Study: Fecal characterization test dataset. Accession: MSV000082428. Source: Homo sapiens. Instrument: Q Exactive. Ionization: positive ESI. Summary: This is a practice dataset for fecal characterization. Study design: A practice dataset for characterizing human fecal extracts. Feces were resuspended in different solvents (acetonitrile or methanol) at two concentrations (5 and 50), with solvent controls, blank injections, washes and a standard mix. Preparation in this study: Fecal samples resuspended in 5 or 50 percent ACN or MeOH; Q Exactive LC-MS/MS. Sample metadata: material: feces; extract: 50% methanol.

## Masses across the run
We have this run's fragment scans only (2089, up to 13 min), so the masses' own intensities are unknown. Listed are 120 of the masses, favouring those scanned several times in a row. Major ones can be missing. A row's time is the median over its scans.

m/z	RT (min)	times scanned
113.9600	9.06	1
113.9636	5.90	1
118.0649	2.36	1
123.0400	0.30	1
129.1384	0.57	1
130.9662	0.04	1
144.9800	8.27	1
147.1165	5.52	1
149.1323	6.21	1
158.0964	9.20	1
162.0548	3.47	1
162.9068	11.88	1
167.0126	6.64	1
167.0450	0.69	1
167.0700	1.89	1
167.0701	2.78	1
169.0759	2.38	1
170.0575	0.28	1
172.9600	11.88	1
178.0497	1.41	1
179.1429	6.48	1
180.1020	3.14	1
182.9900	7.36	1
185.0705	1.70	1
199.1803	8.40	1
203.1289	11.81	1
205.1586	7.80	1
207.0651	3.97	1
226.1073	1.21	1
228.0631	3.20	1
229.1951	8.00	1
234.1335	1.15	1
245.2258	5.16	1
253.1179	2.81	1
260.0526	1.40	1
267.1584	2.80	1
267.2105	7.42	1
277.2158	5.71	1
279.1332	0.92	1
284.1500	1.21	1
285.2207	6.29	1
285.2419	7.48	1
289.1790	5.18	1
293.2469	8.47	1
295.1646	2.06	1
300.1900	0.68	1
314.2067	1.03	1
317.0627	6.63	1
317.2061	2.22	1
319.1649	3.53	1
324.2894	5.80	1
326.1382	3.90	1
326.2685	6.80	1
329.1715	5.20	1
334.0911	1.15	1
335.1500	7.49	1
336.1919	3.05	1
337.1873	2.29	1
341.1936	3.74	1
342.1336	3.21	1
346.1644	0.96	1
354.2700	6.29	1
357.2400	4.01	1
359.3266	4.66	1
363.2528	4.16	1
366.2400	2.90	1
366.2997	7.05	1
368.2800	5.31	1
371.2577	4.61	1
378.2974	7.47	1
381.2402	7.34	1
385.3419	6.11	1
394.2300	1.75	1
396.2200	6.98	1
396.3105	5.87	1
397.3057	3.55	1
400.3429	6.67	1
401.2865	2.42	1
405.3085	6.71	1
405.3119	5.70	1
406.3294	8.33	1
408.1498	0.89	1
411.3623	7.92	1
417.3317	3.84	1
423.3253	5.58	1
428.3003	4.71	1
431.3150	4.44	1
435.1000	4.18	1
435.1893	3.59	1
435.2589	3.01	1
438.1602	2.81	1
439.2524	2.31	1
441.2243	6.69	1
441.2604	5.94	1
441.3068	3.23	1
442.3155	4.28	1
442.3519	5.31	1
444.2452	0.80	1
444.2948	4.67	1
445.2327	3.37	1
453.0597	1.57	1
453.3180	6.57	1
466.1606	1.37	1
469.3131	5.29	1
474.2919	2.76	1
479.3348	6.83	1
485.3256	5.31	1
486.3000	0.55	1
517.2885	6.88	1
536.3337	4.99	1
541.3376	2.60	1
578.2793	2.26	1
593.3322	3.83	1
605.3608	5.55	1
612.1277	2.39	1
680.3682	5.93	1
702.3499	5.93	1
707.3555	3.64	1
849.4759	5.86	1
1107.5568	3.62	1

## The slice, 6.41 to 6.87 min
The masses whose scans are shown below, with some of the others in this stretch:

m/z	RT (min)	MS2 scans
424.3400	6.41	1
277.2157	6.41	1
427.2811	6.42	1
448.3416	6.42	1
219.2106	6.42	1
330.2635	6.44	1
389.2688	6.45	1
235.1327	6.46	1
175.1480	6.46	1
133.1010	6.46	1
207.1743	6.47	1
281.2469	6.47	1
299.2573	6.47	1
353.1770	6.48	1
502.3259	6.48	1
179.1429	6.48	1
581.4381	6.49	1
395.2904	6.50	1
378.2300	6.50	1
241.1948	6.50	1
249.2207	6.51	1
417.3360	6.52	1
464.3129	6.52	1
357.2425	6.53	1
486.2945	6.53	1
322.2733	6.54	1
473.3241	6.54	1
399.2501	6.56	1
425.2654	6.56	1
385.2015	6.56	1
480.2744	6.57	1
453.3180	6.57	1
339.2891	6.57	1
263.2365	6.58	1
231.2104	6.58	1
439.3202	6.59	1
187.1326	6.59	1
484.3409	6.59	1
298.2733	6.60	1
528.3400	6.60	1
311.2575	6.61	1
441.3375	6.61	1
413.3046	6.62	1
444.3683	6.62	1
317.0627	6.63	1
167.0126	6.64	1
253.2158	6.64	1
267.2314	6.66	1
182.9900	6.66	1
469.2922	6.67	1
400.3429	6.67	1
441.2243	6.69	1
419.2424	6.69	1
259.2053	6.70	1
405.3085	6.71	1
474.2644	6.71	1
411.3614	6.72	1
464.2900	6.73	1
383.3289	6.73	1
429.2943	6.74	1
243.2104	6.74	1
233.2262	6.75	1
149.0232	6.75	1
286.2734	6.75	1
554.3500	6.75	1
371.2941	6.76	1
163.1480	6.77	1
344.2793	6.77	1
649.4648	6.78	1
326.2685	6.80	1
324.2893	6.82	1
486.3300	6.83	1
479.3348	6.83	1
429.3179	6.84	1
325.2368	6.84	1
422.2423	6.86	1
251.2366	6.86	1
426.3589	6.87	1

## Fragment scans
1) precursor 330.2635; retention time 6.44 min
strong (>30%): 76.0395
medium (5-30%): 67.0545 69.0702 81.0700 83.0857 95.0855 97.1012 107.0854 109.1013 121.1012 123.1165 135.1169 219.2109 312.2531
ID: Neutral formula C18H35NO4 ([M+H]+); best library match 3-hydroxyhexadecanoyl glycine, SMILES CCCCCCCCCCCCCC(O)CC(=O)NCC(=O)O. The spectrum does not place double bonds or branches.
Peak assignments:
312.2531 = C18H34NO3+ (loss of H2O)
219.2109 = C16H27+
135.1169 = C10H15+
123.1165 = C9H15+
121.1012 = C9H13+
109.1013 = C8H13+
107.0854 = C8H11+
97.1012 = C7H13+
95.0855 = C7H11+
83.0857 = C6H11+
81.0700 = C6H9+
76.0395 = C2H6NO2+
69.0702 = C5H9+
67.0545 = C5H7+

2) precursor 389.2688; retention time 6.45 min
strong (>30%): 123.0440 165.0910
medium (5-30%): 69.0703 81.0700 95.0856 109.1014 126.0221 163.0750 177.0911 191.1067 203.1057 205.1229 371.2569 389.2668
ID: Tentative composition C24H37O4+. A better scan would help confirm this.
Peak assignments:
389.2668 = C24H37O4+ (precursor)
371.2569 = C24H35O3+ (loss of H2O)
205.1229 = C13H17O2+ (loss of C11H20O2)
203.1057 = C13H15O2+ (loss of C11H22O2)
191.1067 = C12H15O2+ (loss of C12H22O2)
177.0911 = C11H13O2+
165.0910 = C10H13O2+
163.0750 = C10H11O2+
123.0440 = C7H7O2+
109.1014 = C8H13+
95.0856 = C7H11+
81.0700 = C6H9+
69.0703 = C5H9+

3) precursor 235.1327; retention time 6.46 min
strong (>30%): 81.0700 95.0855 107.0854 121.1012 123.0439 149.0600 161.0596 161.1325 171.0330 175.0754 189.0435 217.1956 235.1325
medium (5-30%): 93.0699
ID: The ion is C14H19O3+.
Peak assignments:
235.1325 = C14H19O3+ (precursor)
175.0754 = C11H11O2+ (loss of C3H8O)
161.1325 = C12H17+ (loss of C2H2O3)
161.0596 = C10H9O2+ (loss of C4H10O)
149.0600 = C9H9O2+ (loss of C5H10O)
123.0439 = C7H7O2+ (loss of C7H12O)
121.1012 = C9H13+ (loss of C5H6O3)
107.0854 = C8H11+ (loss of C6H8O3)
95.0855 = C7H11+ (loss of C7H8O3)
93.0699 = C7H9+ (loss of C7H10O3)
81.0700 = C6H9+ (loss of C8H10O3)

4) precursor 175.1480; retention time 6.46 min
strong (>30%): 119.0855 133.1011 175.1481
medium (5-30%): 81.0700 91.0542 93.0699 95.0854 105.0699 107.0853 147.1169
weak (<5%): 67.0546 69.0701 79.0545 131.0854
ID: The ion is C13H19+.
Peak assignments:
175.1481 = C13H19+ (precursor)
147.1169 = C11H15+ (loss of C2H4)
133.1011 = C10H13+ (loss of C3H6)
131.0854 = C10H11+ (loss of C3H8)
119.0855 = C9H11+ (loss of C4H8)
107.0853 = C8H11+ (loss of C5H8)
105.0699 = C8H9+ (loss of C5H10)
95.0854 = C7H11+ (loss of C6H8)
93.0699 = C7H9+ (loss of C6H10)
91.0542 = C7H7+ (loss of C6H12)
81.0700 = C6H9+ (loss of C7H10)
79.0545 = C6H7+ (loss of C7H12)
69.0701 = C5H9+ (loss of C8H10)
67.0546 = C5H7+ (loss of C8H12)

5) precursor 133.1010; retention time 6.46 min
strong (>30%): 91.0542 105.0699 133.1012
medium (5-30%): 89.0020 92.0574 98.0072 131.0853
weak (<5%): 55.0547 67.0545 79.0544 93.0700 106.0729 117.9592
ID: The ion is C10H13+.
Peak assignments:
133.1012 = C10H13+ (precursor)
105.0699 = C8H9+ (loss of C2H4)
91.0542 = C7H7+ (loss of C3H6)

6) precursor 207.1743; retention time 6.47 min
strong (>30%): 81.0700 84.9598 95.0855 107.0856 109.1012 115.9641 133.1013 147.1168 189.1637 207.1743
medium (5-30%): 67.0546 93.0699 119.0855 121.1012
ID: The ion is C14H23O+.
Peak assignments:
207.1743 = C14H23O+ (precursor)
189.1637 = C14H21+ (loss of H2O)
147.1168 = C11H15+ (loss of C3H8O)
133.1013 = C10H13+ (loss of C4H10O)
121.1012 = C9H13+ (loss of C5H10O)
119.0855 = C9H11+ (loss of C5H12O)
109.1012 = C8H13+ (loss of C6H10O)
107.0856 = C8H11+ (loss of C6H12O)
95.0855 = C7H11+ (loss of C7H12O)
93.0699 = C7H9+ (loss of C7H14O)
81.0700 = C6H9+ (loss of C8H14O)
67.0546 = C5H7+ (loss of C9H16O)

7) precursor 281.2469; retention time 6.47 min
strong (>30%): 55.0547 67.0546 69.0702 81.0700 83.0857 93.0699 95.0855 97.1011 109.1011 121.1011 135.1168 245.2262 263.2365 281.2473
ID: The ion is C18H33O2+. Class: Fatty Acyls.
Peak assignments:
281.2473 = C18H33O2+ (precursor)
263.2365 = C18H31O+ (loss of H2O)
245.2262 = C18H29+ (loss of 2 H2O)
135.1168 = C10H15+ (loss of C8H18O2)
121.1011 = C9H13+ (loss of C9H20O2)
109.1011 = C8H13+ (loss of C10H20O2)
97.1011 = C7H13+ (loss of C11H20O2)
95.0855 = C7H11+ (loss of C11H22O2)
93.0699 = C7H9+ (loss of C11H24O2)
83.0857 = C6H11+ (loss of C12H22O2)
81.0700 = C6H9+
69.0702 = C5H9+
67.0546 = C5H7+
55.0547 = C4H7+

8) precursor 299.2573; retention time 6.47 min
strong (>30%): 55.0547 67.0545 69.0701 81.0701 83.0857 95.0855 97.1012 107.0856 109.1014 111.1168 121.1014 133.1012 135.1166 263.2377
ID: The ion is C18H35O3+.
Peak assignments:
263.2377 = C18H31O+ (loss of 2 H2O)
135.1166 = C10H15+
133.1012 = C10H13+
121.1014 = C9H13+
111.1168 = C8H15+ (loss of C10H20O3)
109.1014 = C8H13+ (loss of C10H22O3)
107.0856 = C8H11+
97.1012 = C7H13+
95.0855 = C7H11+
83.0857 = C6H11+
81.0701 = C6H9+
69.0701 = C5H9+
67.0545 = C5H7+
55.0547 = C4H7+

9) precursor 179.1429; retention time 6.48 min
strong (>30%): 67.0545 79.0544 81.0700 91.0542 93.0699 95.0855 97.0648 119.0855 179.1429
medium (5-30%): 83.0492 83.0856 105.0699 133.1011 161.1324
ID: The ion is C12H19O+. Possibly formed in the source.
Peak assignments:
179.1429 = C12H19O+ (precursor)
161.1324 = C12H17+ (loss of H2O)
133.1011 = C10H13+ (loss of C2H6O)
119.0855 = C9H11+ (loss of C3H8O)
105.0699 = C8H9+ (loss of C4H10O)
97.0648 = C6H9O+ (loss of C6H10)
95.0855 = C7H11+ (loss of C5H8O)
93.0699 = C7H9+ (loss of C5H10O)
91.0542 = C7H7+ (loss of C5H12O)
83.0856 = C6H11+ (loss of C6H8O)
83.0492 = C5H7O+ (loss of C7H12)
81.0700 = C6H9+ (loss of C6H10O)
79.0544 = C6H7+ (loss of C6H12O)
67.0545 = C5H7+ (loss of C7H12O)

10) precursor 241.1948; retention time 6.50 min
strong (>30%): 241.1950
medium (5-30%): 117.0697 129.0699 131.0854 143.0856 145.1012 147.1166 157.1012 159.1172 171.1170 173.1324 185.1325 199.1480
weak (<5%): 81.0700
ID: The ion is C18H25+.
Peak assignments:
241.1950 = C18H25+ (precursor)
199.1480 = C15H19+ (loss of C3H6)
185.1325 = C14H17+ (loss of C4H8)
173.1324 = C13H17+ (loss of C5H8)
171.1170 = C13H15+ (loss of C5H10)
159.1172 = C12H15+ (loss of C6H10)
157.1012 = C12H13+ (loss of C6H12)
147.1166 = C11H15+ (loss of C7H10)
145.1012 = C11H13+ (loss of C7H12)
143.0856 = C11H11+ (loss of C7H14)
131.0854 = C10H11+ (loss of C8H14)
129.0699 = C10H9+ (loss of C8H16)
117.0697 = C9H9+ (loss of C9H16)
81.0700 = C6H9+ (loss of C12H16)

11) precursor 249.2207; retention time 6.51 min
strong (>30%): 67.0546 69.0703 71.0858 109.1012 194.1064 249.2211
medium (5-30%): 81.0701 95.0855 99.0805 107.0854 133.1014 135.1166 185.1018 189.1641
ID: The ion is C17H29O+.
Peak assignments:
249.2211 = C17H29O+ (precursor)
189.1641 = C14H21+ (loss of C3H8O)
135.1166 = C10H15+ (loss of C7H14O)
133.1014 = C10H13+ (loss of C7H16O)
109.1012 = C8H13+ (loss of C9H16O)
107.0854 = C8H11+ (loss of C9H18O)
99.0805 = C6H11O+ (loss of C11H18)
95.0855 = C7H11+ (loss of C10H18O)
81.0701 = C6H9+ (loss of C11H20O)
71.0858 = C5H11+ (loss of C12H18O)
69.0703 = C5H9+ (loss of C12H20O)
67.0546 = C5H7+ (loss of C12H22O)

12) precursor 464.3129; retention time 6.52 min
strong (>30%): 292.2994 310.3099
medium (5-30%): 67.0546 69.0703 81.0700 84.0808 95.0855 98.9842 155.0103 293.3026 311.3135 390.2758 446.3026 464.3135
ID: C23H47NO6P+; most likely C23H46NO6P as [M+H]+. No structure assigned.
Peak assignments:
464.3135 = C23H47NO6P+ (precursor)
446.3026 = C23H45NO5P+ (loss of H2O)
390.2758 = C20H41NO4P+ (loss of C3H6O2)
310.3099 = C20H40NO+ (loss of C3H7O5P)
292.2994 = C20H38N+ (loss of C3H9O6P)
155.0103 = C3H8O5P+
98.9842 = H4O4P+
95.0855 = C7H11+
84.0808 = C5H10N+
81.0700 = C6H9+
69.0703 = C5H9+
67.0546 = C5H7+
Structure candidates for C23H46NO6P [M+H]+, most likely first:
CCCCCC=CCC=CCCCCCCCCNCCOP(=O)(O)OCC(O)CO (in silico), p=13%
something else, p=87%

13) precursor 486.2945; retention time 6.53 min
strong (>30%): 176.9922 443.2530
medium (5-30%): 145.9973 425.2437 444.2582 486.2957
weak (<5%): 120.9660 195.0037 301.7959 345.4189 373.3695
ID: Comes out with scan 12, and the two masses fit one molecule, C23H46NO6P, as [M+H]+ there and [M+Na]+ here. Probably LPE O-18:2, C23H46NO6P, as [M+Na]+.
Peak assignments:
486.2957 = C23H46NNaO6P+ (precursor)
443.2530 = C21H41NaO6P+ (loss of C2H5N)
425.2437 = C21H39NaO5P+ (loss of C2H7NO)
176.9922 = C3H7NaO5P+
145.9973 = C2H6NNaO3P+

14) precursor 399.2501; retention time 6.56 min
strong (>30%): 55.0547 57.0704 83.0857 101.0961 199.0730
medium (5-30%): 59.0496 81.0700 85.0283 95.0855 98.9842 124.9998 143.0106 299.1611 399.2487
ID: Best structure, with high confidence: Tri(butoxyethyl)phosphate, CCCCOCCOP(=O)(OCCOCCCC)OCCOCCCC (C18H39O7P, [M+H]+).
Peak assignments:
399.2487 = C18H40O7P+ (precursor)
299.1611 = C12H28O6P+ (loss of C6H12O)
199.0730 = C6H16O5P+
143.0106 = C2H8O5P+
124.9998 = C2H6O4P+
101.0961 = C6H13O+
98.9842 = H4O4P+
95.0855 = C7H11+
85.0283 = C4H5O2+
83.0857 = C6H11+
81.0700 = C6H9+
59.0496 = C3H7O+
57.0704 = C4H9+
55.0547 = C4H7+
Structure candidates for C18H39O7P [M+H]+, most likely first:
Tri(butoxyethyl)phosphate, CCCCOCCOP(=O)(OCCOCCCC)OCCOCCCC, p=95%
something else, p=5%

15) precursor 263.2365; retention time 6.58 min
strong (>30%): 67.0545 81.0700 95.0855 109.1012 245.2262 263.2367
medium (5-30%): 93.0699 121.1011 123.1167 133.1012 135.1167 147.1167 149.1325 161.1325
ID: The ion is C18H31O+. Class: Fatty Acyls.
Peak assignments:
263.2367 = C18H31O+ (precursor)
245.2262 = C18H29+ (loss of H2O)
161.1325 = C12H17+ (loss of C6H14O)
149.1325 = C11H17+ (loss of C7H14O)
147.1167 = C11H15+ (loss of C7H16O)
135.1167 = C10H15+ (loss of C8H16O)
133.1012 = C10H13+ (loss of C8H18O)
123.1167 = C9H15+ (loss of C9H16O)
121.1011 = C9H13+ (loss of C9H18O)
109.1012 = C8H13+ (loss of C10H18O)
95.0855 = C7H11+ (loss of C11H20O)
93.0699 = C7H9+ (loss of C11H22O)
81.0700 = C6H9+ (loss of C12H22O)
67.0545 = C5H7+ (loss of C13H24O)

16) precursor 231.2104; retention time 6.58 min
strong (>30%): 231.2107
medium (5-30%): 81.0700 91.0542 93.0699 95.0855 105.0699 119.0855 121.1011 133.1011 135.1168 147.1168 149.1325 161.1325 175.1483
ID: The ion is C17H27+.
Peak assignments:
231.2107 = C17H27+ (precursor)
175.1483 = C13H19+ (loss of C4H8)
161.1325 = C12H17+ (loss of C5H10)
149.1325 = C11H17+ (loss of C6H10)
147.1168 = C11H15+ (loss of C6H12)
135.1168 = C10H15+ (loss of C7H12)
133.1011 = C10H13+ (loss of C7H14)
121.1011 = C9H13+ (loss of C8H14)
119.0855 = C9H11+ (loss of C8H16)
105.0699 = C8H9+ (loss of C9H18)
95.0855 = C7H11+ (loss of C10H16)
93.0699 = C7H9+ (loss of C10H18)
91.0542 = C7H7+ (loss of C10H20)
81.0700 = C6H9+ (loss of C11H18)

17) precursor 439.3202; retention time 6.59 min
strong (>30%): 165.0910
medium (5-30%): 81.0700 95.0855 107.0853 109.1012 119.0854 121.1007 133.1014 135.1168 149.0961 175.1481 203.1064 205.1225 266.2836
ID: The ion is C29H43O3+. Class: Prenol lipids.
Peak assignments:
205.1225 = C13H17O2+
203.1064 = C13H15O2+
175.1481 = C13H19+
165.0910 = C10H13O2+
149.0961 = C10H13O+
135.1168 = C10H15+
133.1014 = C10H13+
121.1007 = C9H13+
119.0854 = C9H11+
109.1012 = C8H13+
107.0853 = C8H11+
95.0855 = C7H11+
81.0700 = C6H9+

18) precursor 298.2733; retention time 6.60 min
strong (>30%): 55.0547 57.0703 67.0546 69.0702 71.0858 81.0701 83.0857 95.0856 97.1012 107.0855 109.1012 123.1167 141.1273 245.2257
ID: The ion is C18H36NO2+.
Peak assignments:
245.2257 = C18H29+ (loss of 2 H2O + NH3)
141.1273 = C9H17O+ (loss of C9H19NO)
123.1167 = C9H15+ (loss of C9H21NO2)
109.1012 = C8H13+ (loss of C10H23NO2)
107.0855 = C8H11+
97.1012 = C7H13+
95.0856 = C7H11+
83.0857 = C6H11+
81.0701 = C6H9+
71.0858 = C5H11+
69.0702 = C5H9+
67.0546 = C5H7+
57.0703 = C4H9+
55.0547 = C4H7+

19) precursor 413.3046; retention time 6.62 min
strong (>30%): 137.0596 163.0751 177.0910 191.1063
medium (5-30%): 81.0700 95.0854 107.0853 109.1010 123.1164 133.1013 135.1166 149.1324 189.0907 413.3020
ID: The ion is C27H41O3+.
Peak assignments:
413.3020 = C27H41O3+ (precursor)
191.1063 = C12H15O2+
189.0907 = C12H13O2+
177.0910 = C11H13O2+
163.0751 = C10H11O2+
149.1324 = C11H17+
137.0596 = C8H9O2+
135.1166 = C10H15+
133.1013 = C10H13+
123.1164 = C9H15+
109.1010 = C8H13+
107.0853 = C8H11+
95.0854 = C7H11+
81.0700 = C6H9+
Structure candidates for C27H40O3 [M+H]+, most likely first:
CC(=CCCC1(C)CCc2cc(O)cc(C)c2O1)CCC=C(C)CCC(=O)C(C)C, p=18%
CC(=CCCC1(C)CCc2cc(O)cc(C)c2O1)CCCC(C)C(=O)C=CC(C)C, p=9%
CC(C)=CC(O)CC(C)=CCCC(C)=CCCC1(C)CCc2cc(O)cc(C)c2O1, p=6%
CC(=CCCC1(C)CCc2cc(O)cc(C)c2O1)CCC=C(C)CCC1OC1(C)C, p=5%
CC(=CCCC(C)=CCCC(C)=CCCC1(C)CCc2cc(O)cc(C)c2O1)CO, p=3%
something else, p=59%

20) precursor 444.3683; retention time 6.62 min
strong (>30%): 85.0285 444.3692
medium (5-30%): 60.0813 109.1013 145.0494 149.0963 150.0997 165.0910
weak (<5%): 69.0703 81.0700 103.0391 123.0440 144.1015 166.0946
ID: Level 3: CAR 18:0;O | C25H49NO5 | [M+H]+.
Peak assignments:
444.3692 = C25H50NO5+ (precursor)
165.0910 = C10H13O2+
149.0963 = C10H13O+
145.0494 = C6H9O4+
144.1015 = C7H14NO2+
123.0440 = C7H7O2+
109.1013 = C8H13+
103.0391 = C4H7O3+
85.0285 = C4H5O2+
81.0700 = C6H9+
60.0813 = C3H10N+

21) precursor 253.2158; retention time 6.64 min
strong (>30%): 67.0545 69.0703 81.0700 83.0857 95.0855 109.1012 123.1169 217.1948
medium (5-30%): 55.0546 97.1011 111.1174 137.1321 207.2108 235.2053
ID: The ion is C16H29O2+.
Peak assignments:
235.2053 = C16H27O+ (loss of H2O)
217.1948 = C16H25+ (loss of 2 H2O)
207.2108 = C15H27+ (loss of CH2O2)
137.1321 = C10H17+ (loss of C6H12O2)
123.1169 = C9H15+ (loss of C7H14O2)
111.1174 = C8H15+ (loss of C8H14O2)
109.1012 = C8H13+ (loss of C8H16O2)
97.1011 = C7H13+ (loss of C9H16O2)
95.0855 = C7H11+ (loss of C9H18O2)
83.0857 = C6H11+ (loss of C10H18O2)
81.0700 = C6H9+ (loss of C10H20O2)
69.0703 = C5H9+ (loss of C11H20O2)
67.0545 = C5H7+ (loss of C11H22O2)
55.0546 = C4H7+ (loss of C12H22O2)

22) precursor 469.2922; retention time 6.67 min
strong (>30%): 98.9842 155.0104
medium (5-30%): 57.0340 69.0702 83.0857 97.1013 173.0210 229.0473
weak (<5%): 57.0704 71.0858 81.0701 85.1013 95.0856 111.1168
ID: [M+H]+ of LPG O-16:1, C22H45O8P.
Peak assignments:
229.0473 = C6H14O7P+
173.0210 = C3H10O6P+
155.0104 = C3H8O5P+
98.9842 = H4O4P+
97.1013 = C7H13+
83.0857 = C6H11+
69.0702 = C5H9+
57.0704 = C4H9+
57.0340 = C3H5O+

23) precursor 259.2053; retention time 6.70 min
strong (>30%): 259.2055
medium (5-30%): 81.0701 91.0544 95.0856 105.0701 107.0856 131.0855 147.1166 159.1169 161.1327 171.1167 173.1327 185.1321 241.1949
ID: The ion is C18H27O+.
Peak assignments:
259.2055 = C18H27O+ (precursor)
241.1949 = C18H25+ (loss of H2O)
185.1321 = C14H17+ (loss of C4H10O)
173.1327 = C13H17+ (loss of C5H10O)
171.1167 = C13H15+ (loss of C5H12O)
161.1327 = C12H17+ (loss of C6H10O)
159.1169 = C12H15+ (loss of C6H12O)
147.1166 = C11H15+ (loss of C7H12O)
131.0855 = C10H11+ (loss of C8H16O)
107.0856 = C8H11+ (loss of C10H16O)
105.0701 = C8H9+ (loss of C10H18O)
95.0856 = C7H11+ (loss of C11H16O)
91.0544 = C7H7+ (loss of C11H20O)
81.0701 = C6H9+ (loss of C12H18O)

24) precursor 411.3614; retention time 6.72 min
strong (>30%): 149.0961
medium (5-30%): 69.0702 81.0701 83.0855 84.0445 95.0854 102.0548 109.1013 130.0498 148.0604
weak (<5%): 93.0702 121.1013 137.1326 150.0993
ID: C29H47O+; most likely C29H46O as [M+H]+. No structure assigned. Class: Prenol lipids.
Peak assignments:
149.0961 = C10H13O+
109.1013 = C8H13+
95.0854 = C7H11+
83.0855 = C6H11+
81.0701 = C6H9+
69.0702 = C5H9+
Structure candidates for C29H46O [M+H]+, most likely first:
CC(C)=CCCC(C)CCCC(C)=CCCC1(C)CCc2cc(C)c(C)c(C)c2O1, p=13%
CC(C)=CCCC(C)=CCCC(C)CCCC1(C)CCc2c(C)cc(C)c(C)c2O1 (in silico), p=7%
something else, p=80%

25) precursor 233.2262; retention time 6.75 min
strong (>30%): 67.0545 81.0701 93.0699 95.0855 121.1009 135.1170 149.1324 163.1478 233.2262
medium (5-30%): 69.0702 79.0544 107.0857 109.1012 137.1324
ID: The ion is C17H29+.
Peak assignments:
233.2262 = C17H29+ (precursor)
163.1478 = C12H19+ (loss of C5H10)
149.1324 = C11H17+ (loss of C6H12)
137.1324 = C10H17+ (loss of C7H12)
135.1170 = C10H15+ (loss of C7H14)
121.1009 = C9H13+ (loss of C8H16)
109.1012 = C8H13+ (loss of C9H16)
107.0857 = C8H11+ (loss of C9H18)
95.0855 = C7H11+ (loss of C10H18)
93.0699 = C7H9+ (loss of C10H20)
81.0701 = C6H9+ (loss of C11H20)
79.0544 = C6H7+ (loss of C11H22)
69.0702 = C5H9+ (loss of C12H20)
67.0545 = C5H7+ (loss of C12H22)

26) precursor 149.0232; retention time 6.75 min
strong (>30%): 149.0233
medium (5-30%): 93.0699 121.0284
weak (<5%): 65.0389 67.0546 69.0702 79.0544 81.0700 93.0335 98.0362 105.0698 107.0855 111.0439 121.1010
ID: The ion is C8H5O3+. Possibly formed in the source.
Peak assignments:
149.0233 = C8H5O3+ (precursor)
121.0284 = C7H5O2+ (loss of CO)
93.0335 = C6H5O+ (loss of C2O2)
65.0389 = C5H5+ (loss of C3O3)

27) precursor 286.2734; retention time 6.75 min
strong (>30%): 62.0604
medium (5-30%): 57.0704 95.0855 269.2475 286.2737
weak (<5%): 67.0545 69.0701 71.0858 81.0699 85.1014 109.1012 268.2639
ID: C17H35NO2, seen as [M+H]+. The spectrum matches Pentadecanoyl Ethanolamide, CCCCCCCCCCCCCCC(=O)NCCO (MSI level 2). Chain, branch and double-bond positions are not determined.
Peak assignments:
286.2737 = C17H36NO2+ (precursor)
269.2475 = C17H33O2+ (loss of NH3)
268.2639 = C17H34NO+ (loss of H2O)
109.1012 = C8H13+
95.0855 = C7H11+
85.1014 = C6H13+
81.0699 = C6H9+
71.0858 = C5H11+
69.0701 = C5H9+
67.0545 = C5H7+
62.0604 = C2H8NO+
57.0704 = C4H9+

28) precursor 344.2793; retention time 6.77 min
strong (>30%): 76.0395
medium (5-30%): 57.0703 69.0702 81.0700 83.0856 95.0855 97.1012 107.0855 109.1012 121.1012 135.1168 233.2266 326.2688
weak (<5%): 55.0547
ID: The ion is C19H38NO4+. Class: Carboxylic acids and derivatives.
Peak assignments:
326.2688 = C19H36NO3+ (loss of H2O)
233.2266 = C17H29+
135.1168 = C10H15+
121.1012 = C9H13+
109.1012 = C8H13+
107.0855 = C8H11+
97.1012 = C7H13+
95.0855 = C7H11+
83.0856 = C6H11+
81.0700 = C6H9+
76.0395 = C2H6NO2+
69.0702 = C5H9+
57.0703 = C4H9+
55.0547 = C4H7+

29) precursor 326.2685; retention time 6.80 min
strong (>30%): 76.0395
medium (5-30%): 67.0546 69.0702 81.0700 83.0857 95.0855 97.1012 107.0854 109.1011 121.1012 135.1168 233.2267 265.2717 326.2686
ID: The ion is C19H36NO3+. Class: Carboxylic acids and derivatives.
Peak assignments:
326.2686 = C19H36NO3+ (precursor)
233.2267 = C17H29+ (loss of C2H7NO3)
135.1168 = C10H15+ (loss of C9H21NO3)
121.1012 = C9H13+
109.1011 = C8H13+
107.0854 = C8H11+
97.1012 = C7H13+
95.0855 = C7H11+
83.0857 = C6H11+
81.0700 = C6H9+
76.0395 = C2H6NO2+
69.0702 = C5H9+
67.0546 = C5H7+

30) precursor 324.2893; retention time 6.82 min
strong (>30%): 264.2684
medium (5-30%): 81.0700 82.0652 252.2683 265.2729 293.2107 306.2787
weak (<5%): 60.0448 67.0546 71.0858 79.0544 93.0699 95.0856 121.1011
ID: [M+H-H2O]+ of Cer 18:1;O2/2:0, C20H39NO3; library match, given at the level the spectrum supports. Double-bond positions are not determined.
Peak assignments:
306.2787 = C20H36NO+ (loss of H2O)
264.2684 = C18H34N+ (loss of C2H4O2)
252.2683 = C17H34N+ (loss of C3H4O2)
121.1011 = C9H13+
95.0856 = C7H11+
93.0699 = C7H9+
81.0700 = C6H9+
79.0544 = C6H7+
71.0858 = C5H11+
67.0546 = C5H7+
60.0448 = C2H6NO+

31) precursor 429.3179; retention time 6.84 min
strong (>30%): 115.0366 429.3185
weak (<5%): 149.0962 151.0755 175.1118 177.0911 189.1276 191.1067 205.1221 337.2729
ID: C22H46NaO6+; most likely C22H46O6 as [M+Na]+. No structure assigned.
Peak assignments:
429.3185 = C22H46NaO6+ (precursor)
151.0755 = C9H11O2+
149.0962 = C10H13O+
115.0366 = C3H8NaO3+

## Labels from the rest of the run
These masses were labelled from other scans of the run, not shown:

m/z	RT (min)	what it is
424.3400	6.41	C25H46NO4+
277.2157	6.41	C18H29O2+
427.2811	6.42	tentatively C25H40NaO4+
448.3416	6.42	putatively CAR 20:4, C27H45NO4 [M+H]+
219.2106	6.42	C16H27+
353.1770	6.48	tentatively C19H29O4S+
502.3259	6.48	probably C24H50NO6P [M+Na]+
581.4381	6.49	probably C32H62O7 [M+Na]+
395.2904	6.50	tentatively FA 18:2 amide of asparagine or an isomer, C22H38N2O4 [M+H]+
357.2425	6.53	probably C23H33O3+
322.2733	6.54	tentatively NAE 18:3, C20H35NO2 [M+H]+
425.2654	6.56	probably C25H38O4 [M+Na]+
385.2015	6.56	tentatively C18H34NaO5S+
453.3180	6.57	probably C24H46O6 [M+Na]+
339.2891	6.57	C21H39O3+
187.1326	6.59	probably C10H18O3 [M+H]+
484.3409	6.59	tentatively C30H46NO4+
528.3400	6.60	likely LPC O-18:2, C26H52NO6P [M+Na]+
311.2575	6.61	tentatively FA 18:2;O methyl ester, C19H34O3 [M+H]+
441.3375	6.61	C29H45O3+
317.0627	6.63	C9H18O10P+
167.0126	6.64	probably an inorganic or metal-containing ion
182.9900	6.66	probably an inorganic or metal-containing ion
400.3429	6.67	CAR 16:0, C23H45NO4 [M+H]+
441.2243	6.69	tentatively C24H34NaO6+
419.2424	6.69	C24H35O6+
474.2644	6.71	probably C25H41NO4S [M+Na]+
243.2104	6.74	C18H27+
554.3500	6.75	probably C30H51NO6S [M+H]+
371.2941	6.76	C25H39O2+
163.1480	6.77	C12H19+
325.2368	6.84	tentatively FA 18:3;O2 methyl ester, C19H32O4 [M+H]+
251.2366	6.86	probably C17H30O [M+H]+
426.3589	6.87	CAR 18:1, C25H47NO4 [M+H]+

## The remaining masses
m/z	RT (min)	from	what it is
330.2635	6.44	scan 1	putatively 3-hydroxyhexadecanoyl glycine or an isomer, C18H35NO4 [M+H]+
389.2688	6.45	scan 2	tentatively C24H37O4+
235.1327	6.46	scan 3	C14H19O3+
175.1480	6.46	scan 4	C13H19+
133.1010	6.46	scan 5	C10H13+
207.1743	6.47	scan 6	C14H23O+
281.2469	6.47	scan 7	C18H33O2+
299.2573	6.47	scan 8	C18H35O3+
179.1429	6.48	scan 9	C12H19O+
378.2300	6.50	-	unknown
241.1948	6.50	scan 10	C18H25+
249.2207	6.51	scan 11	C17H29O+
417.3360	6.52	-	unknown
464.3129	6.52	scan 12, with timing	probably [M+H]+ of the molecule that gives 486.2945 (likely LPE O-18:2)
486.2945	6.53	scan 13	likely LPE O-18:2, C23H46NO6P [M+Na]+
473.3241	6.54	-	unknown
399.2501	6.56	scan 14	Tri(butoxyethyl)phosphate, C18H39O7P [M+H]+, usually a lab contaminant
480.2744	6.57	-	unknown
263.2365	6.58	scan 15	C18H31O+
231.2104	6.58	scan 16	C17H27+
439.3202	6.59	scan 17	C29H43O3+
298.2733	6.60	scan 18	C18H36NO2+
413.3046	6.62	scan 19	C27H41O3+
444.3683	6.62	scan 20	CAR 18:0;O, C25H49NO5 [M+H]+
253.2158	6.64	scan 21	C16H29O2+
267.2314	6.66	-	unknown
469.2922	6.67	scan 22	LPG O-16:1, C22H45O8P [M+H]+
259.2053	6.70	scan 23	C18H27O+
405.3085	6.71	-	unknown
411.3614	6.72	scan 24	probably C29H46O [M+H]+
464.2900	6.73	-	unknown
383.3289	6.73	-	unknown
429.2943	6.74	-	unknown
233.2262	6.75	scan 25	C17H29+
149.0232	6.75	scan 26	C8H5O3+
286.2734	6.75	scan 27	putatively Pentadecanoyl Ethanolamide or an isomer, C17H35NO2 [M+H]+
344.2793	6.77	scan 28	C19H38NO4+
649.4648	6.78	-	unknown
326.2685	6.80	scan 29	C19H36NO3+
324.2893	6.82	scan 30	putatively Cer 18:1;O2/2:0, C20H39NO3 [M+H-H2O]+
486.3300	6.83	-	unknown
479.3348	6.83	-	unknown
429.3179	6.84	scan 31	probably C22H46O6 [M+Na]+
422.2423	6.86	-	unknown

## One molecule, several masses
- At 6.53 min, 2 masses probably come from one molecule, likely LPE O-18:2 (C23H46NO6P): 486.2945 [M+Na]+ and 464.3129 [M+H]+.